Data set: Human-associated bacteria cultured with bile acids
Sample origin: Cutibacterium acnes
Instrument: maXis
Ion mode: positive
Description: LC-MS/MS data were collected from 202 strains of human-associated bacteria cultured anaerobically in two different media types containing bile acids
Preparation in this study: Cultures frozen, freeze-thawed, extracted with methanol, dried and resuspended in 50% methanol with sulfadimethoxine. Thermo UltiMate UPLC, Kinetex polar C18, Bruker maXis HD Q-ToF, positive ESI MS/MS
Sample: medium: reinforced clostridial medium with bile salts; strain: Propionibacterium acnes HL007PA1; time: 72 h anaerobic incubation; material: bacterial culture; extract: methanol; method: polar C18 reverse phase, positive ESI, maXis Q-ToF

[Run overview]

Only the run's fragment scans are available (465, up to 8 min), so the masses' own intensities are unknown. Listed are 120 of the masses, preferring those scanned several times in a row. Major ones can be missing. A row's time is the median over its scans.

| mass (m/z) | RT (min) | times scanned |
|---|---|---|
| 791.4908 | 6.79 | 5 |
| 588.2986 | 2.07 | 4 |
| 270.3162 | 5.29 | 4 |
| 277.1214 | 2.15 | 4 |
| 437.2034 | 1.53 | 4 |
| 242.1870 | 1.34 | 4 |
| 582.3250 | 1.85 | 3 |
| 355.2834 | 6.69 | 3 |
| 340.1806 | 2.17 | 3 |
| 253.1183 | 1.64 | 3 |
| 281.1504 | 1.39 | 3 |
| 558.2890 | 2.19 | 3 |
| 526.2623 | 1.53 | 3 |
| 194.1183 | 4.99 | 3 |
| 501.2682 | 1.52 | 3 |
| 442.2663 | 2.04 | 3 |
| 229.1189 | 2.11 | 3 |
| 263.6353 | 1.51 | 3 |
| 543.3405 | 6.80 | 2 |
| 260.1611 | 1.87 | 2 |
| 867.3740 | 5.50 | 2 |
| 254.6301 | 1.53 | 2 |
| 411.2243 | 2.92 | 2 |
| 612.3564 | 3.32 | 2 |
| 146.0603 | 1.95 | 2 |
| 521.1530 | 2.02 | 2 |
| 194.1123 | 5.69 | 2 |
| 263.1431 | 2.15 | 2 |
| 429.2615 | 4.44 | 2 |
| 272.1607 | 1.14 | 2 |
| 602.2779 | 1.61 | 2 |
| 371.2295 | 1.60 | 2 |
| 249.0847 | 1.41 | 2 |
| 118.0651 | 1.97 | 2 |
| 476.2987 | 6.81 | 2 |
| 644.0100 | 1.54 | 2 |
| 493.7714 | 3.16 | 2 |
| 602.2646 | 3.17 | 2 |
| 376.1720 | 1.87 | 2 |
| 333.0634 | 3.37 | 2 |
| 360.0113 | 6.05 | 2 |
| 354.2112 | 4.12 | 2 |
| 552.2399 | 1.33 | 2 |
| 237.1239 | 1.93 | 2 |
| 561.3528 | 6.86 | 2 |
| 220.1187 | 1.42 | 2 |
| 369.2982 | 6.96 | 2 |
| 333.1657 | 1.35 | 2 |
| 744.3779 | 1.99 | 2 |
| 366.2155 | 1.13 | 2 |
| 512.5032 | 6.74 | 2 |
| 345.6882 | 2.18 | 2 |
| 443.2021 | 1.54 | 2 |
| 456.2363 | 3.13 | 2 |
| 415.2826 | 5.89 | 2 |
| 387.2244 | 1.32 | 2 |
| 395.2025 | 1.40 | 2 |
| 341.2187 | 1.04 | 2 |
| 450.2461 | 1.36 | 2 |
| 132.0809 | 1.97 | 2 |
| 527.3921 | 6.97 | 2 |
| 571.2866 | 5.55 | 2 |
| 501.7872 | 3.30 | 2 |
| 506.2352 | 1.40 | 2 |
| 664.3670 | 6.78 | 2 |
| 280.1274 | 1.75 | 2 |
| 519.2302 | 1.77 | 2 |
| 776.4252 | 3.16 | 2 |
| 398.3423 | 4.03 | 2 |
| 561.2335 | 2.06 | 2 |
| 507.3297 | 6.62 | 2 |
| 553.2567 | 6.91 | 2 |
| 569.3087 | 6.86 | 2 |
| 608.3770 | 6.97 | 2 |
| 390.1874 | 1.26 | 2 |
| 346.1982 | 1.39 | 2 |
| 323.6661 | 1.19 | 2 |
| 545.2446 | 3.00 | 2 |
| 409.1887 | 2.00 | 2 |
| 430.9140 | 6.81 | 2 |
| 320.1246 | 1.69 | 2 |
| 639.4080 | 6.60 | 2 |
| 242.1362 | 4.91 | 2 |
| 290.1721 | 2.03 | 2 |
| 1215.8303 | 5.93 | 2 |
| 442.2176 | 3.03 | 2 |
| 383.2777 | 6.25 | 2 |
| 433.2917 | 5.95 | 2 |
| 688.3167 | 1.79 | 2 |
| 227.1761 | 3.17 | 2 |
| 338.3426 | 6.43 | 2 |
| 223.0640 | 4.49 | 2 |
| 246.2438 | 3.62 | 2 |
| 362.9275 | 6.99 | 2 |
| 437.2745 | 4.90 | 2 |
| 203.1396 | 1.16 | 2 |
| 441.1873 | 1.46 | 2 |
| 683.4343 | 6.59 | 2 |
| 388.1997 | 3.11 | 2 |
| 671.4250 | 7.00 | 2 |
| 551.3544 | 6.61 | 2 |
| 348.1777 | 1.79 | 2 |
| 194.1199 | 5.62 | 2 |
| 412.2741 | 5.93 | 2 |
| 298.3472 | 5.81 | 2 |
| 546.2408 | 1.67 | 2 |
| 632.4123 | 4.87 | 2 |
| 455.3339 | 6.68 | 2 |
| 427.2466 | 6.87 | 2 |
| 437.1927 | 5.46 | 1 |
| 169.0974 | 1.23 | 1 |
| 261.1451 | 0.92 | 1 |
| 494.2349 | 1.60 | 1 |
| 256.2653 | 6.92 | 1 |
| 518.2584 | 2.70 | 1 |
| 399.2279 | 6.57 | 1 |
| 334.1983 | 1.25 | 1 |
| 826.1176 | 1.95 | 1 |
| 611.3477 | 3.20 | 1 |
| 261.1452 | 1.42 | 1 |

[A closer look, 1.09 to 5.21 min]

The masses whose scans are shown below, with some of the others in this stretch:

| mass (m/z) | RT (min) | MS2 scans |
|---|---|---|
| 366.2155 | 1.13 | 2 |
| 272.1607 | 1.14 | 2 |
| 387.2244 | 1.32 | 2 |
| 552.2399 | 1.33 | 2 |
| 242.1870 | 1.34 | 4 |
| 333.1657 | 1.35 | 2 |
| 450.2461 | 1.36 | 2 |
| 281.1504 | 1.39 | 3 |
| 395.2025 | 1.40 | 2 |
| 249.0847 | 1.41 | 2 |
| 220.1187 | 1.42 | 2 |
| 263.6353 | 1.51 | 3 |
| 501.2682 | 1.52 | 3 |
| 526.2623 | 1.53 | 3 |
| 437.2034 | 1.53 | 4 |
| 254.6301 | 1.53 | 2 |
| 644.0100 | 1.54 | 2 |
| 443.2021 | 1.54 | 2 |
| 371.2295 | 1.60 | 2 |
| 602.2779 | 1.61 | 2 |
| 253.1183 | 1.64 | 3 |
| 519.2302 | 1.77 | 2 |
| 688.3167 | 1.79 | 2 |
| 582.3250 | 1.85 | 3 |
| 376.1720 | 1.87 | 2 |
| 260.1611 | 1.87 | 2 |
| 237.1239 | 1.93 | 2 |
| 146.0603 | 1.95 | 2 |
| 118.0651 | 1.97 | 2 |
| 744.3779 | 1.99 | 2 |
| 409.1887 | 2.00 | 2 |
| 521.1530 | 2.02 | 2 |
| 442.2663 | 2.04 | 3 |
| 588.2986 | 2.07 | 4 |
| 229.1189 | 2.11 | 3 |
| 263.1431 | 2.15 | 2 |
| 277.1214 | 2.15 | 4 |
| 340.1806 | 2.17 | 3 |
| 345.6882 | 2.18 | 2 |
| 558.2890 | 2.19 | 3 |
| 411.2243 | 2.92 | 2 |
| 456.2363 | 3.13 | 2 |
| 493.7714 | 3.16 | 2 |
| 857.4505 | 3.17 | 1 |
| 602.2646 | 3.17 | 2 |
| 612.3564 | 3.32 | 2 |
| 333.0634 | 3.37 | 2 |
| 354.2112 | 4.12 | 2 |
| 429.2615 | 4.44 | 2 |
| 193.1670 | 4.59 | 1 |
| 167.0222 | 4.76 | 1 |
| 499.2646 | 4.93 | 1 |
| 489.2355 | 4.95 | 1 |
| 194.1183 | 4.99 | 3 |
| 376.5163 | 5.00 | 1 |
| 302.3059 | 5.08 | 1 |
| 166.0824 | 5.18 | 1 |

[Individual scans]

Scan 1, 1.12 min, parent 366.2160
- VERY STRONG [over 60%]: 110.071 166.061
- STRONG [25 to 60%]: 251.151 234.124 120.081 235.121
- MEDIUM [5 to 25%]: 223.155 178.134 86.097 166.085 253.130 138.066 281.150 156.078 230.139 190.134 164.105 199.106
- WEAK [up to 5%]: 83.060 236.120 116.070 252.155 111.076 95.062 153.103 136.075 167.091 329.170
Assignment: Ion C17H28N5O4+, likely [M+H]+ of C17H27N5O4; structure open.
Structure candidates for C17H27N5O4 [M+H]+, most likely first:
- CC(C)CC(N)C(=O)NC(Cc1cnc[nH]1)C(=O)N1CCCC1C(=O)O: 0.47
- CCC(C)C(N)C(=O)NC(Cc1cnc[nH]1)C(=O)N1CCCC1C(=O)O: 0.11
- not listed: 0.42
Peak assignments:
- 83.060: C4H7N2+
- 86.097: C5H12N+
- 110.071: C5H8N3+
- 120.081: C8H10N+
- 138.066: C6H8N3O+
- 156.078: C6H10N3O2+
- 166.061: C7H8N3O2+
- 178.134: C10H16N3+ (loss of C7H12N2O4)
- 190.134: C11H16N3+ (loss of C6H12N2O4)
- 223.155: C11H19N4O+ (loss of C6H9NO3)
- 234.124: C12H16N3O2+ (loss of C5H12N2O2)
- 235.121: C13H17NO3+•
- 251.151: C12H19N4O2+ (loss of C5H9NO2)
- 253.130: C11H17N4O3+ (loss of C6H11NO)
- 281.150: C14H21N2O4+ (loss of C3H7N3)

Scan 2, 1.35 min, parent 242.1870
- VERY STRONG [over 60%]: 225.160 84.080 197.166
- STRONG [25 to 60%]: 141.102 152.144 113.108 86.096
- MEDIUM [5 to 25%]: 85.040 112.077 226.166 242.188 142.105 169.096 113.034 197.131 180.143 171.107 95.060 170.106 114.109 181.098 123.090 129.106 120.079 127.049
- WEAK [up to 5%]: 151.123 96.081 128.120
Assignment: Ion C12H24N3O2+, likely [M+H]+ of C12H23N3O2; structure open.
Structure candidates for C12H23N3O2 [M+H]+, most likely first:
- 3-(4-aminobutyl)-6-(2-methylpropyl)piperazine-2,5-dione, CC(C)CC1NC(=O)C(CCCCN)NC1=O: 0.40
- 3-(4-aminobutyl)-6-[(2S)-butan-2-yl]piperazine-2,5-dione, CCC(C)C1NC(=O)C(CCCCN)NC1=O (in silico): 0.10
- not listed: 0.50
Peak assignments:
- 84.080: C5H10N+ (loss of C7H14N2O2)
- 85.040: C3H5N2O+ (loss of C9H19NO)
- 86.096: C5H12N+ (loss of C7H12N2O2)
- 95.060: C5H7N2+ (loss of C7H17NO2)
- 96.081: C6H10N+ (loss of C6H14N2O2)
- 112.077: C6H10NO+ (loss of C6H14N2O)
- 113.034: C4H5N2O2+ (loss of C8H19N)
- 113.108: C6H13N2+ (loss of C6H11NO2)
- 141.102: C7H13N2O+ (loss of C5H11NO)
- 151.123: C9H15N2+ (loss of C3H9NO2)
- 152.144: C10H18N+ (loss of C2H6N2O2)
- 197.166: C11H21N2O+ (loss of CH3NO)
- 225.160: C12H21N2O2+ (loss of NH3)
- 242.188: C12H24N3O2+ precursor

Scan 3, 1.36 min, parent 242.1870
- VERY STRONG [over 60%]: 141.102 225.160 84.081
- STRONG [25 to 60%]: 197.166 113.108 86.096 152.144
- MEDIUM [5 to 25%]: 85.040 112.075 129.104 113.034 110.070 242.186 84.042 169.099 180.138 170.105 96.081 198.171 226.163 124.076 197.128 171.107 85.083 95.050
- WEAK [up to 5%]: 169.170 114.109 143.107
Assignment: Ion C12H24N3O2+, likely [M+H]+ of C12H23N3O2; structure open.
Structure candidates for C12H23N3O2 [M+H]+, most likely first:
- 3-(4-aminobutyl)-6-(2-methylpropyl)piperazine-2,5-dione, CC(C)CC1NC(=O)C(CCCCN)NC1=O: 0.40
- 3-(4-aminobutyl)-6-[(2S)-butan-2-yl]piperazine-2,5-dione, CCC(C)C1NC(=O)C(CCCCN)NC1=O (in silico): 0.10
- not listed: 0.50
Peak assignments:
- 84.081: C5H10N+ (loss of C7H14N2O2)
- 85.040: C3H5N2O+ (loss of C9H19NO)
- 86.096: C5H12N+ (loss of C7H12N2O2)
- 95.050: C6H7O+ (loss of C6H17N3O)
- 96.081: C6H10N+ (loss of C6H14N2O2)
- 112.075: C6H10NO+ (loss of C6H14N2O)
- 113.034: C4H5N2O2+ (loss of C8H19N)
- 113.108: C6H13N2+ (loss of C6H11NO2)
- 124.076: C7H10NO+ (loss of C5H14N2O)
- 141.102: C7H13N2O+ (loss of C5H11NO)
- 152.144: C10H18N+ (loss of C2H6N2O2)
- 169.170: C10H21N2+ (loss of C2H3NO2)
- 180.138: C11H18NO+ (loss of CH6N2O)
- 197.166: C11H21N2O+ (loss of CH3NO)
- 225.160: C12H21N2O2+ (loss of NH3)
- 242.186: C12H24N3O2+ precursor

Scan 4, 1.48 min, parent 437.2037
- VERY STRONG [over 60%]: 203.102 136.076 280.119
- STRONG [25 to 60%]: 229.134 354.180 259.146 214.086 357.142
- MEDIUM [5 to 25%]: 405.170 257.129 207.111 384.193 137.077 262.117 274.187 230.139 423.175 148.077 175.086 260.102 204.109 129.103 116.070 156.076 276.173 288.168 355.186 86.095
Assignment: Ion C20H29N4O7+, likely [M+H]+ of C20H28N4O7; structure open.
Peak assignments:
- 129.103: C6H13N2O+
- 136.076: C8H10NO+
- 175.086: C10H11N2O+
- 203.102: C8H15N2O4+
- 214.086: C13H12NO2+
- 229.134: C14H17N2O+
- 257.129: C15H17N2O2+ (loss of C5H12N2O5)
- 259.146: C15H19N2O2+ (loss of C5H10N2O5)
- 260.102: C13H14N3O3+ (loss of C7H15NO4)
- 280.119: C14H18NO5+ (loss of C6H11N3O2)
- 357.142: C14H21N4O7+ (loss of C6H8)

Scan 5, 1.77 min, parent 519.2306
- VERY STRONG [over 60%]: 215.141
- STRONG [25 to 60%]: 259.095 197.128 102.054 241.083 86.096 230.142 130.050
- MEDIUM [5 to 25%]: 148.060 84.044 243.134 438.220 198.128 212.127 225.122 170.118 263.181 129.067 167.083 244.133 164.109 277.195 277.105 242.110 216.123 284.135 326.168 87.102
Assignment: Ion C21H35N4O11+, likely [M+H]+ of C21H34N4O11; structure open. Likely class: Polypeptides.
Structure candidates for C21H34N4O11 [M+H]+, most likely first:
- CC(C)CC(NC(=O)C(N)CCC(=O)O)C(=O)NC(CCC(=O)O)C(=O)NC(CCC(=O)O)C(=O)O (in silico): 0.15
- not listed: 0.85
Peak assignments:
- 84.044: C4H6NO+
- 86.096: C5H12N+
- 129.067: C5H9N2O2+
- 130.050: C5H8NO3+
- 148.060: C5H10NO4+
- 167.083: C8H11N2O2+
- 170.118: C9H16NO2+
- 197.128: C10H17N2O2+
- 198.128: C14H16N+
- 215.141: C13H17N3+•
- 216.123: C10H18NO4+
- 230.142: C14H18N2O+•
- 241.083: C10H13N2O5+
- 243.134: C11H19N2O4+
- 244.133: C15H18NO2+
- 259.095: C13H13N3O3+•
- 284.135: C10H22NO8+

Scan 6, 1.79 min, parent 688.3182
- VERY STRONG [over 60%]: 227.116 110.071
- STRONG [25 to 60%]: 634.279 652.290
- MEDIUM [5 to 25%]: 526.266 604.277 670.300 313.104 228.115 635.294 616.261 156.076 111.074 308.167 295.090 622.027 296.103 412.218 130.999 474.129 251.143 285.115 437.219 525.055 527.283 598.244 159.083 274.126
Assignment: Best formula C35H39F2N9O4 as [M+H]+; not identified further.
Peak assignments:
- 110.071: C5H8N3+
- 156.076: C6H10N3O2+
- 474.129: C26H18F2N3O4+
- 616.261: C31H32F2N9O3+ (loss of C4H8O)
- 634.279: C35H35FN8O3+•
- 652.290: C35H37FN8O4+•

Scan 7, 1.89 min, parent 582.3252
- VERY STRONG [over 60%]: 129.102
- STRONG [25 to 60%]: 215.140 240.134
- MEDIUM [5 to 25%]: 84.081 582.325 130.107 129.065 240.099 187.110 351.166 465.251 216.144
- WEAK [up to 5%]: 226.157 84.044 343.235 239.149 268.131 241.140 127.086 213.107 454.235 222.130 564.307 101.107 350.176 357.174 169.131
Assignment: Ion C26H44N7O8+, likely [M+H]+ of C26H43N7O8; structure open. Likely class: Polypeptides.
Peak assignments:
- 84.044: C4H6NO+
- 84.081: C5H10N+
- 129.102: C6H13N2O+
- 215.140: C10H19N2O3+
- 240.134: C11H18N3O3+
- 343.235: C16H31N4O4+
- 351.166: C16H23N4O5+
- 582.325: C26H44N7O8+ precursor

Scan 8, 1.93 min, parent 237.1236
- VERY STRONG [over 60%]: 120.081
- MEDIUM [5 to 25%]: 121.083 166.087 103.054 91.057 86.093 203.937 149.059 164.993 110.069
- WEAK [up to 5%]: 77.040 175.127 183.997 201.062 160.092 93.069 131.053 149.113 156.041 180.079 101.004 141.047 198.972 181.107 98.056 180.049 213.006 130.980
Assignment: Ion C12H17N2O3+, likely [M+H]+ of C12H16N2O3; structure open. Likely class: Carboxylic acids and derivatives.
Structure candidates for C12H16N2O3 [M+H]+, most likely first:
- beta-Ala-Phe, NCCC(=O)NC(Cc1ccccc1)C(=O)O: 0.22
- Ala-phe, CC(N)C(=O)NC(Cc1ccccc1)C(=O)O: 0.07
- 2-(ethylcarbamoylamino)-3-phenylpropanoic acid, CCNC(=O)NC(Cc1ccccc1)C(=O)O: 0.04
- not listed: 0.67
Peak assignments:
- 103.054: C8H7+ (loss of C4H10N2O3)
- 120.081: C8H10N+ (loss of C4H7NO3)
- 149.059: C9H9O2+ (loss of C3H8N2O)
- 166.087: C9H12NO2+ (loss of C3H5NO)

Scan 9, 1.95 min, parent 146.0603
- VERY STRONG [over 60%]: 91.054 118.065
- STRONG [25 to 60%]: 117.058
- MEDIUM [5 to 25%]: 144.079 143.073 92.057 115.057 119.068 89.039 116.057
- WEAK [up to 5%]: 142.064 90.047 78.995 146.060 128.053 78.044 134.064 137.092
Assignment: Ion formula C9H8NO+; adduct and structure open. Likely class: Indoles and derivatives. Possibly formed in the source.
Peak assignments:
- 89.039: C7H5+ (loss of C2H3NO)
- 91.054: C7H7+ (loss of C2HNO)
- 117.058: C8H7N+•
- 118.065: C8H8N+ (loss of CO)
- 146.060: C9H8NO+ precursor

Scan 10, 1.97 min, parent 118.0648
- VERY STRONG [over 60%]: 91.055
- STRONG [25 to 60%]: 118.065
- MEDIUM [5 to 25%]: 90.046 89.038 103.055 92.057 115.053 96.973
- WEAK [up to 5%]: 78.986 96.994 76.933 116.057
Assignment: Ion formula C8H8N+; adduct and structure open.
Peak assignments:
- 89.038: C7H5+ (loss of CH3N)
- 90.046: C7H6+•
- 91.055: C7H7+ (loss of HCN)
- 118.065: C8H8N+ precursor

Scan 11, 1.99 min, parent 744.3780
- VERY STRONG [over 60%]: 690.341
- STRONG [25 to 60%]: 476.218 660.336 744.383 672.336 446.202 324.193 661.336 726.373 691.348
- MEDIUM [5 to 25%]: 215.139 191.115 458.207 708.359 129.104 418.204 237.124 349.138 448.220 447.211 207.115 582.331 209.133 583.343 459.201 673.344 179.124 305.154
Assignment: Best formula C42H46FN9O3 as [M+H]+; not identified further.
Peak assignments:
- 179.124: C12H16F+
- 207.115: C8H16FN2O3+
- 215.139: C10H19N2O3+
- 237.124: C12H17N2O3+
- 349.138: C26H18F+
- 446.202: C30H25FN3+
- 660.336: C40H43FN5O3+ (loss of C2H4N4)
- 691.348: C42H43N8O2+
- 708.359: C42H43FN9O+ (loss of 2 H2O)
- 726.373: C42H45FN9O2+ (loss of H2O)
- 744.383: C42H47FN9O3+ precursor

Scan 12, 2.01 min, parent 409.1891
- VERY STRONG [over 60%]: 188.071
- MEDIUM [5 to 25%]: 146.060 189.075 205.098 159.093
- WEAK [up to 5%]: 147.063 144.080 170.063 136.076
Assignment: Ion formula C22H25N4O4+; adduct and structure open. Likely class: Indoles and derivatives.
Peak assignments:
- 146.060: C9H8NO+
- 159.093: C10H11N2+
- 188.071: C11H10NO2+
- 205.098: C11H13N2O2+

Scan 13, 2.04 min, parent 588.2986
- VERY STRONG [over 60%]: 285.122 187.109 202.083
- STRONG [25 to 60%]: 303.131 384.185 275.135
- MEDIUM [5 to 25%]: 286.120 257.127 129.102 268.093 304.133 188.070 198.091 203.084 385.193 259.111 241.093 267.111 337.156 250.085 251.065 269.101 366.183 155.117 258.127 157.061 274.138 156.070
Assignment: Ion C24H42N7O10+, likely [M+H]+ of C24H41N7O10; structure open. Likely class: Carboxylic acids and derivatives.
Peak assignments:
- 129.102: C6H13N2O+
- 157.061: C6H9N2O3+
- 188.070: C9H8N4O+•
- 198.091: C13H12NO+
- 250.085: C12H8N7+
- 268.093: C11H14N3O5+
- 275.135: C10H19N4O5+
- 286.120: C15H16N3O3+
- 385.193: C13H29N4O9+

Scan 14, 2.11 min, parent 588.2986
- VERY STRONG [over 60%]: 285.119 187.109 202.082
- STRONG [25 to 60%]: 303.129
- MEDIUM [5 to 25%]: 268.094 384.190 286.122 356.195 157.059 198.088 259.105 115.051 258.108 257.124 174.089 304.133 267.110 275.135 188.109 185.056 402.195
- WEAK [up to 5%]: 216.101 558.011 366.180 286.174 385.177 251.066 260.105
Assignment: Ion C24H42N7O10+, likely [M+H]+ of C24H41N7O10; structure open. Likely class: Carboxylic acids and derivatives.
Peak assignments:
- 115.051: C4H7N2O2+
- 185.056: C7H9N2O4+
- 187.109: C8H15N2O3+
- 198.088: C8H12N3O3+
- 202.082: C7H12N3O4+
- 258.108: C10H16N3O5+
- 259.105: C9H15N4O5+
- 267.110: C11H15N4O4+
- 275.135: C10H19N4O5+
- 286.174: C8H24N5O6+
- 366.180: C21H24N3O3+
- 384.190: C16H26N5O6+
- 385.177: C21H25N2O5+
- 402.195: C11H28N7O9+ (loss of C13H14O)

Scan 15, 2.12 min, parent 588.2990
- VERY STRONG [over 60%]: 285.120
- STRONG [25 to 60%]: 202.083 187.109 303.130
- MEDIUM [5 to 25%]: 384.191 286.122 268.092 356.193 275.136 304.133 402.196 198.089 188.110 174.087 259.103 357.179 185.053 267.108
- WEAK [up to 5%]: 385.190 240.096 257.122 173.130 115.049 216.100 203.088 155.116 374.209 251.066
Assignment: Ion C24H42N7O10+, likely [M+H]+ of C24H41N7O10; structure open. Likely class: Carboxylic acids and derivatives.
Peak assignments:
- 174.087: C6H12N3O3+
- 268.092: C11H14N3O5+
- 275.136: C10H19N4O5+
- 384.191: C21H26N3O4+
- 402.196: C11H28N7O9+ (loss of C13H14O)

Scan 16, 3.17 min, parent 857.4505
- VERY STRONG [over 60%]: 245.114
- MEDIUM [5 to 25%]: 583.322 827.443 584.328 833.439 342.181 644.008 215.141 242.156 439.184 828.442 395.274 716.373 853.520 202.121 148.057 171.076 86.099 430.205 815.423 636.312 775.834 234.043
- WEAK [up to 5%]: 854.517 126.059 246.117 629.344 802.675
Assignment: Mass differences fit CH2O to 827.443. Small ions: 171.076 C7H11N2O3+. No confident formula. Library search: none.

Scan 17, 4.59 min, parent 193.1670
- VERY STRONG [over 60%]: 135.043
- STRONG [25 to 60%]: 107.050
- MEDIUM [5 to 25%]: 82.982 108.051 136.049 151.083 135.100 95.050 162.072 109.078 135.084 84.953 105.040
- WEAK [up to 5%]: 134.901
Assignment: No confident formula. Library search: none.

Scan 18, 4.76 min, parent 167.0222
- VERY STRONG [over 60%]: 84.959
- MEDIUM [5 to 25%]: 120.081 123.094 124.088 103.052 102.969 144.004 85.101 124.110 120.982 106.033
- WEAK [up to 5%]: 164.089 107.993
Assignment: No confident formula. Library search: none.

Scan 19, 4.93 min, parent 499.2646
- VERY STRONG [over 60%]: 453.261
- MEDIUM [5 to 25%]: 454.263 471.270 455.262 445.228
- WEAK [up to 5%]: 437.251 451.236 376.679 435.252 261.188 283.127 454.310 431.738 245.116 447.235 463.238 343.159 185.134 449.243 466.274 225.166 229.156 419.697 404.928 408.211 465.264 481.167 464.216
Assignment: Ion formula probably C27H40NaO7+. This scan alone may not settle the call.
Peak assignments:
- 453.261: C26H38NaO5+ (loss of CH2O2)
- 471.270: C26H40NaO6+ (loss of CO)

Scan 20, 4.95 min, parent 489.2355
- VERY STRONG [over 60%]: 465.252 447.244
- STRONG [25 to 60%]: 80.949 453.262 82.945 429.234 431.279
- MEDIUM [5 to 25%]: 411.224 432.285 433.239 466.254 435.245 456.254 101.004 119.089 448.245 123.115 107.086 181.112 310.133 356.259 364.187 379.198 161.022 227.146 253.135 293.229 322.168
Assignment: Small ions: 107.086 C8H11+. No confident formula. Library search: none.

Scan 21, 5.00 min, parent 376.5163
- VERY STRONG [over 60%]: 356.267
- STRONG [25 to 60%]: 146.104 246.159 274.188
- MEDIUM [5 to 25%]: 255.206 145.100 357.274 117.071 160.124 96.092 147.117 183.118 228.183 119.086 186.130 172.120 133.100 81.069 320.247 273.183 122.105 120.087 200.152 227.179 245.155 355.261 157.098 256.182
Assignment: Small ions: 147.117 C11H15+, 119.086 C9H11+, 117.071 C9H9+. No confident formula. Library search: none.

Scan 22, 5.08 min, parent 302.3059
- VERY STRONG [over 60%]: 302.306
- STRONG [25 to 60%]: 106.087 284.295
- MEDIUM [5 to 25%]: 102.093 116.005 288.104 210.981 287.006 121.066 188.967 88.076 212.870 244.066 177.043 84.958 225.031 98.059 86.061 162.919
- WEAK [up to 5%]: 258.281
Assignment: Ion formula C18H40NO2+; adduct and structure open.

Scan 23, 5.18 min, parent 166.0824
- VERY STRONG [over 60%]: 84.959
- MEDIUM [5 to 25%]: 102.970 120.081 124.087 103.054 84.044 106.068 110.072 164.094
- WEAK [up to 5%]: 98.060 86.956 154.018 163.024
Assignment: Small ions: 84.044 C4H6NO+. No confident formula. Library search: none.

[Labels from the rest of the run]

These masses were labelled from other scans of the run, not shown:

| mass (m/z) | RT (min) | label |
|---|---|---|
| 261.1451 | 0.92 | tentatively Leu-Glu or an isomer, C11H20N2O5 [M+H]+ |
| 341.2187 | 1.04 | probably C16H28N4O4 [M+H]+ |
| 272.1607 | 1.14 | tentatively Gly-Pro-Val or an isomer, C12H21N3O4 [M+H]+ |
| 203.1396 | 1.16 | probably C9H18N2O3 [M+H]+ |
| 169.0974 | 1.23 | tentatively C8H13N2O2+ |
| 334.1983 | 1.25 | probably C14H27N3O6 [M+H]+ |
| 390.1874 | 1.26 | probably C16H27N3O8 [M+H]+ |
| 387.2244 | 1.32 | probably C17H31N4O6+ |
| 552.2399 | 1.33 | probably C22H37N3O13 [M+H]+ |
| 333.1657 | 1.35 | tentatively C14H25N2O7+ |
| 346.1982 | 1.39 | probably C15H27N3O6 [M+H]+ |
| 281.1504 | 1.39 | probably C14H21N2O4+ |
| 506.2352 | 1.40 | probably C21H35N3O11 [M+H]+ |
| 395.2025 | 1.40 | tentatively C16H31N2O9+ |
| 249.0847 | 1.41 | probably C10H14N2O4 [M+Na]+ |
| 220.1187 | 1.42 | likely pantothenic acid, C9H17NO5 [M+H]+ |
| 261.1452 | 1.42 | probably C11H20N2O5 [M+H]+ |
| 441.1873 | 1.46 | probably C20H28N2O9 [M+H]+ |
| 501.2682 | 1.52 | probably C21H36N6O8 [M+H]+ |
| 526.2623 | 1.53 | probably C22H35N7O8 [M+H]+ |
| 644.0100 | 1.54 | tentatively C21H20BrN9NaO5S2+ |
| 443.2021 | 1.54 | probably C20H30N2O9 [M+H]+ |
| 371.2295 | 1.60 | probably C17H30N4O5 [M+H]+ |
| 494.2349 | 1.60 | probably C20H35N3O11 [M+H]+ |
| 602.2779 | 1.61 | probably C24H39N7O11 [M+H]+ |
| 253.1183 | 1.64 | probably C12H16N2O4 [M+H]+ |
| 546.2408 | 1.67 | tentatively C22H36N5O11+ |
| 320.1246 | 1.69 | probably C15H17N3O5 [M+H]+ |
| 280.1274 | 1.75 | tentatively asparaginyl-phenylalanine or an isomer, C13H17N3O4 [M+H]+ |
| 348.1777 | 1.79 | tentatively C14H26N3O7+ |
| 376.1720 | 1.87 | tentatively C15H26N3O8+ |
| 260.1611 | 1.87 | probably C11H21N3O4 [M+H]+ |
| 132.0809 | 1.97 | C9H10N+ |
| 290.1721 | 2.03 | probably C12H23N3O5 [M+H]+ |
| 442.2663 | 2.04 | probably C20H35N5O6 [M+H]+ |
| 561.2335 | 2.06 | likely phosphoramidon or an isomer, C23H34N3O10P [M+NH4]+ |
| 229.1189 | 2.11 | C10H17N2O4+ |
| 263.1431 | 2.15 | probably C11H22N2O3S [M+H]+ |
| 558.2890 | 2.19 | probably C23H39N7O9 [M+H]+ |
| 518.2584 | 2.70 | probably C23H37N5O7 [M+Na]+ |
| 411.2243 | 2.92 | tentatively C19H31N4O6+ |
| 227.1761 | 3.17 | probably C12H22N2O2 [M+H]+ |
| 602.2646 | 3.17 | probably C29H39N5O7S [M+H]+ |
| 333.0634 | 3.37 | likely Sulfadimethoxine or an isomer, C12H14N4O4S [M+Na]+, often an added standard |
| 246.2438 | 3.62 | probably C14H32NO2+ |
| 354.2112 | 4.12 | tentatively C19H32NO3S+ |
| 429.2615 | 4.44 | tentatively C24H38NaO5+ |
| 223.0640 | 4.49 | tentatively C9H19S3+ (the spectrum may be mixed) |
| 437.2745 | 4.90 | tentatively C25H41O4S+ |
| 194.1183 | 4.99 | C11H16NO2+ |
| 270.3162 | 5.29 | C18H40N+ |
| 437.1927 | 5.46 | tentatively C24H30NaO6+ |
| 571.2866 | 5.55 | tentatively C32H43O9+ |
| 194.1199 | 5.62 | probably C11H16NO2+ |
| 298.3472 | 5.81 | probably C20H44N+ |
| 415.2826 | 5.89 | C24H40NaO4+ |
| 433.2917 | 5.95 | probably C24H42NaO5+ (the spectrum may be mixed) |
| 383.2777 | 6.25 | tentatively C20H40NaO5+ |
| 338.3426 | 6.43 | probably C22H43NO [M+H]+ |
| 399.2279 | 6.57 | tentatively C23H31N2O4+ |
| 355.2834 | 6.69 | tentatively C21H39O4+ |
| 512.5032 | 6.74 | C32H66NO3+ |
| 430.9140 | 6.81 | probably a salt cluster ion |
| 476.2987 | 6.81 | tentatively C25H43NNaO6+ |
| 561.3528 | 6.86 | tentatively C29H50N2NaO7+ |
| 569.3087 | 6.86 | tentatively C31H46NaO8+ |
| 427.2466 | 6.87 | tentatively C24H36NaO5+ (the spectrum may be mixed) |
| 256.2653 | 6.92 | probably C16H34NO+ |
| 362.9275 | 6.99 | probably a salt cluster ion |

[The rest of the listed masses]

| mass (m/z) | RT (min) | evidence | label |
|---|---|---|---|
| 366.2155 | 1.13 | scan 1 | probably C17H27N5O4 [M+H]+ |
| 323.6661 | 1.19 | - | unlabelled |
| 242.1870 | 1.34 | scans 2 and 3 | probably C12H23N3O2 [M+H]+ |
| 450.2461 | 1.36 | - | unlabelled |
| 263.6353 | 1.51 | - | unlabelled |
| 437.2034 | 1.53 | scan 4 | probably C20H28N4O7 [M+H]+ |
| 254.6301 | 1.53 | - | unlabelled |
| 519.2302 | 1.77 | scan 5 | probably C21H34N4O11 [M+H]+ |
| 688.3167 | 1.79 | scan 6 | probably C35H39F2N9O4 [M+H]+ |
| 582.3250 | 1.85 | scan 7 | probably C26H43N7O8 [M+H]+ |
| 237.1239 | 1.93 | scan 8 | probably C12H16N2O3 [M+H]+ |
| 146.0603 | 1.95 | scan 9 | C9H8NO+ |
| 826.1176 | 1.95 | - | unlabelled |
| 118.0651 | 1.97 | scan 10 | C8H8N+ |
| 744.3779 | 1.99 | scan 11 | probably C42H46FN9O3 [M+H]+ |
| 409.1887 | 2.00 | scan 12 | C22H25N4O4+ |
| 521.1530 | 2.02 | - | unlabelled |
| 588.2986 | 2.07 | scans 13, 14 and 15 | probably C24H41N7O10 [M+H]+ |
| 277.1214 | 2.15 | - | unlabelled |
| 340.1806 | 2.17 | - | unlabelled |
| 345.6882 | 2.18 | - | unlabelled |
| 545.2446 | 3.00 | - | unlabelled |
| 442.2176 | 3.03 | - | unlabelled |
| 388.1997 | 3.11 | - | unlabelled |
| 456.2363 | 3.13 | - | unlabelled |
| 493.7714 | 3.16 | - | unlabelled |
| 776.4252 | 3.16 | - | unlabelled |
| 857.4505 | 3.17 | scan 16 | unlabelled |
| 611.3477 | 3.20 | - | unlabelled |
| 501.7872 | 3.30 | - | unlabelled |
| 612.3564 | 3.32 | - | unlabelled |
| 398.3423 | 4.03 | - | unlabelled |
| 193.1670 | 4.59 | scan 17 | unlabelled |
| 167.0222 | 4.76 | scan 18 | unlabelled |
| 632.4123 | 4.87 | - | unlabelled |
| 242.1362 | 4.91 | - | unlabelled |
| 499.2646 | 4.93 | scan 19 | tentatively C27H40NaO7+ |
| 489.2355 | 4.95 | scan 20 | unlabelled |
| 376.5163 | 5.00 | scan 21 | unlabelled |
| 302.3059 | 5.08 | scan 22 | probably C18H40NO2+ |
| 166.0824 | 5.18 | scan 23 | unlabelled |
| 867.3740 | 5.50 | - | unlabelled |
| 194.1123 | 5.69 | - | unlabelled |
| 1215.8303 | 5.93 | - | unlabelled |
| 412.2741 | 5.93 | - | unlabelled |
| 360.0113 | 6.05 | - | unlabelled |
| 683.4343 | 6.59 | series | probably a PEG-type polymer or detergent, in a series 44.026 Da apart in neutral mass |
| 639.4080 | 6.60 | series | probably a PEG-type polymer or detergent, in a series 44.026 Da apart in neutral mass |
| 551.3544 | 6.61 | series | probably a PEG-type polymer or detergent, in a series 44.026 Da apart in neutral mass |
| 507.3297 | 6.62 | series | probably a PEG-type polymer or detergent, in a series 44.026 Da apart in neutral mass |
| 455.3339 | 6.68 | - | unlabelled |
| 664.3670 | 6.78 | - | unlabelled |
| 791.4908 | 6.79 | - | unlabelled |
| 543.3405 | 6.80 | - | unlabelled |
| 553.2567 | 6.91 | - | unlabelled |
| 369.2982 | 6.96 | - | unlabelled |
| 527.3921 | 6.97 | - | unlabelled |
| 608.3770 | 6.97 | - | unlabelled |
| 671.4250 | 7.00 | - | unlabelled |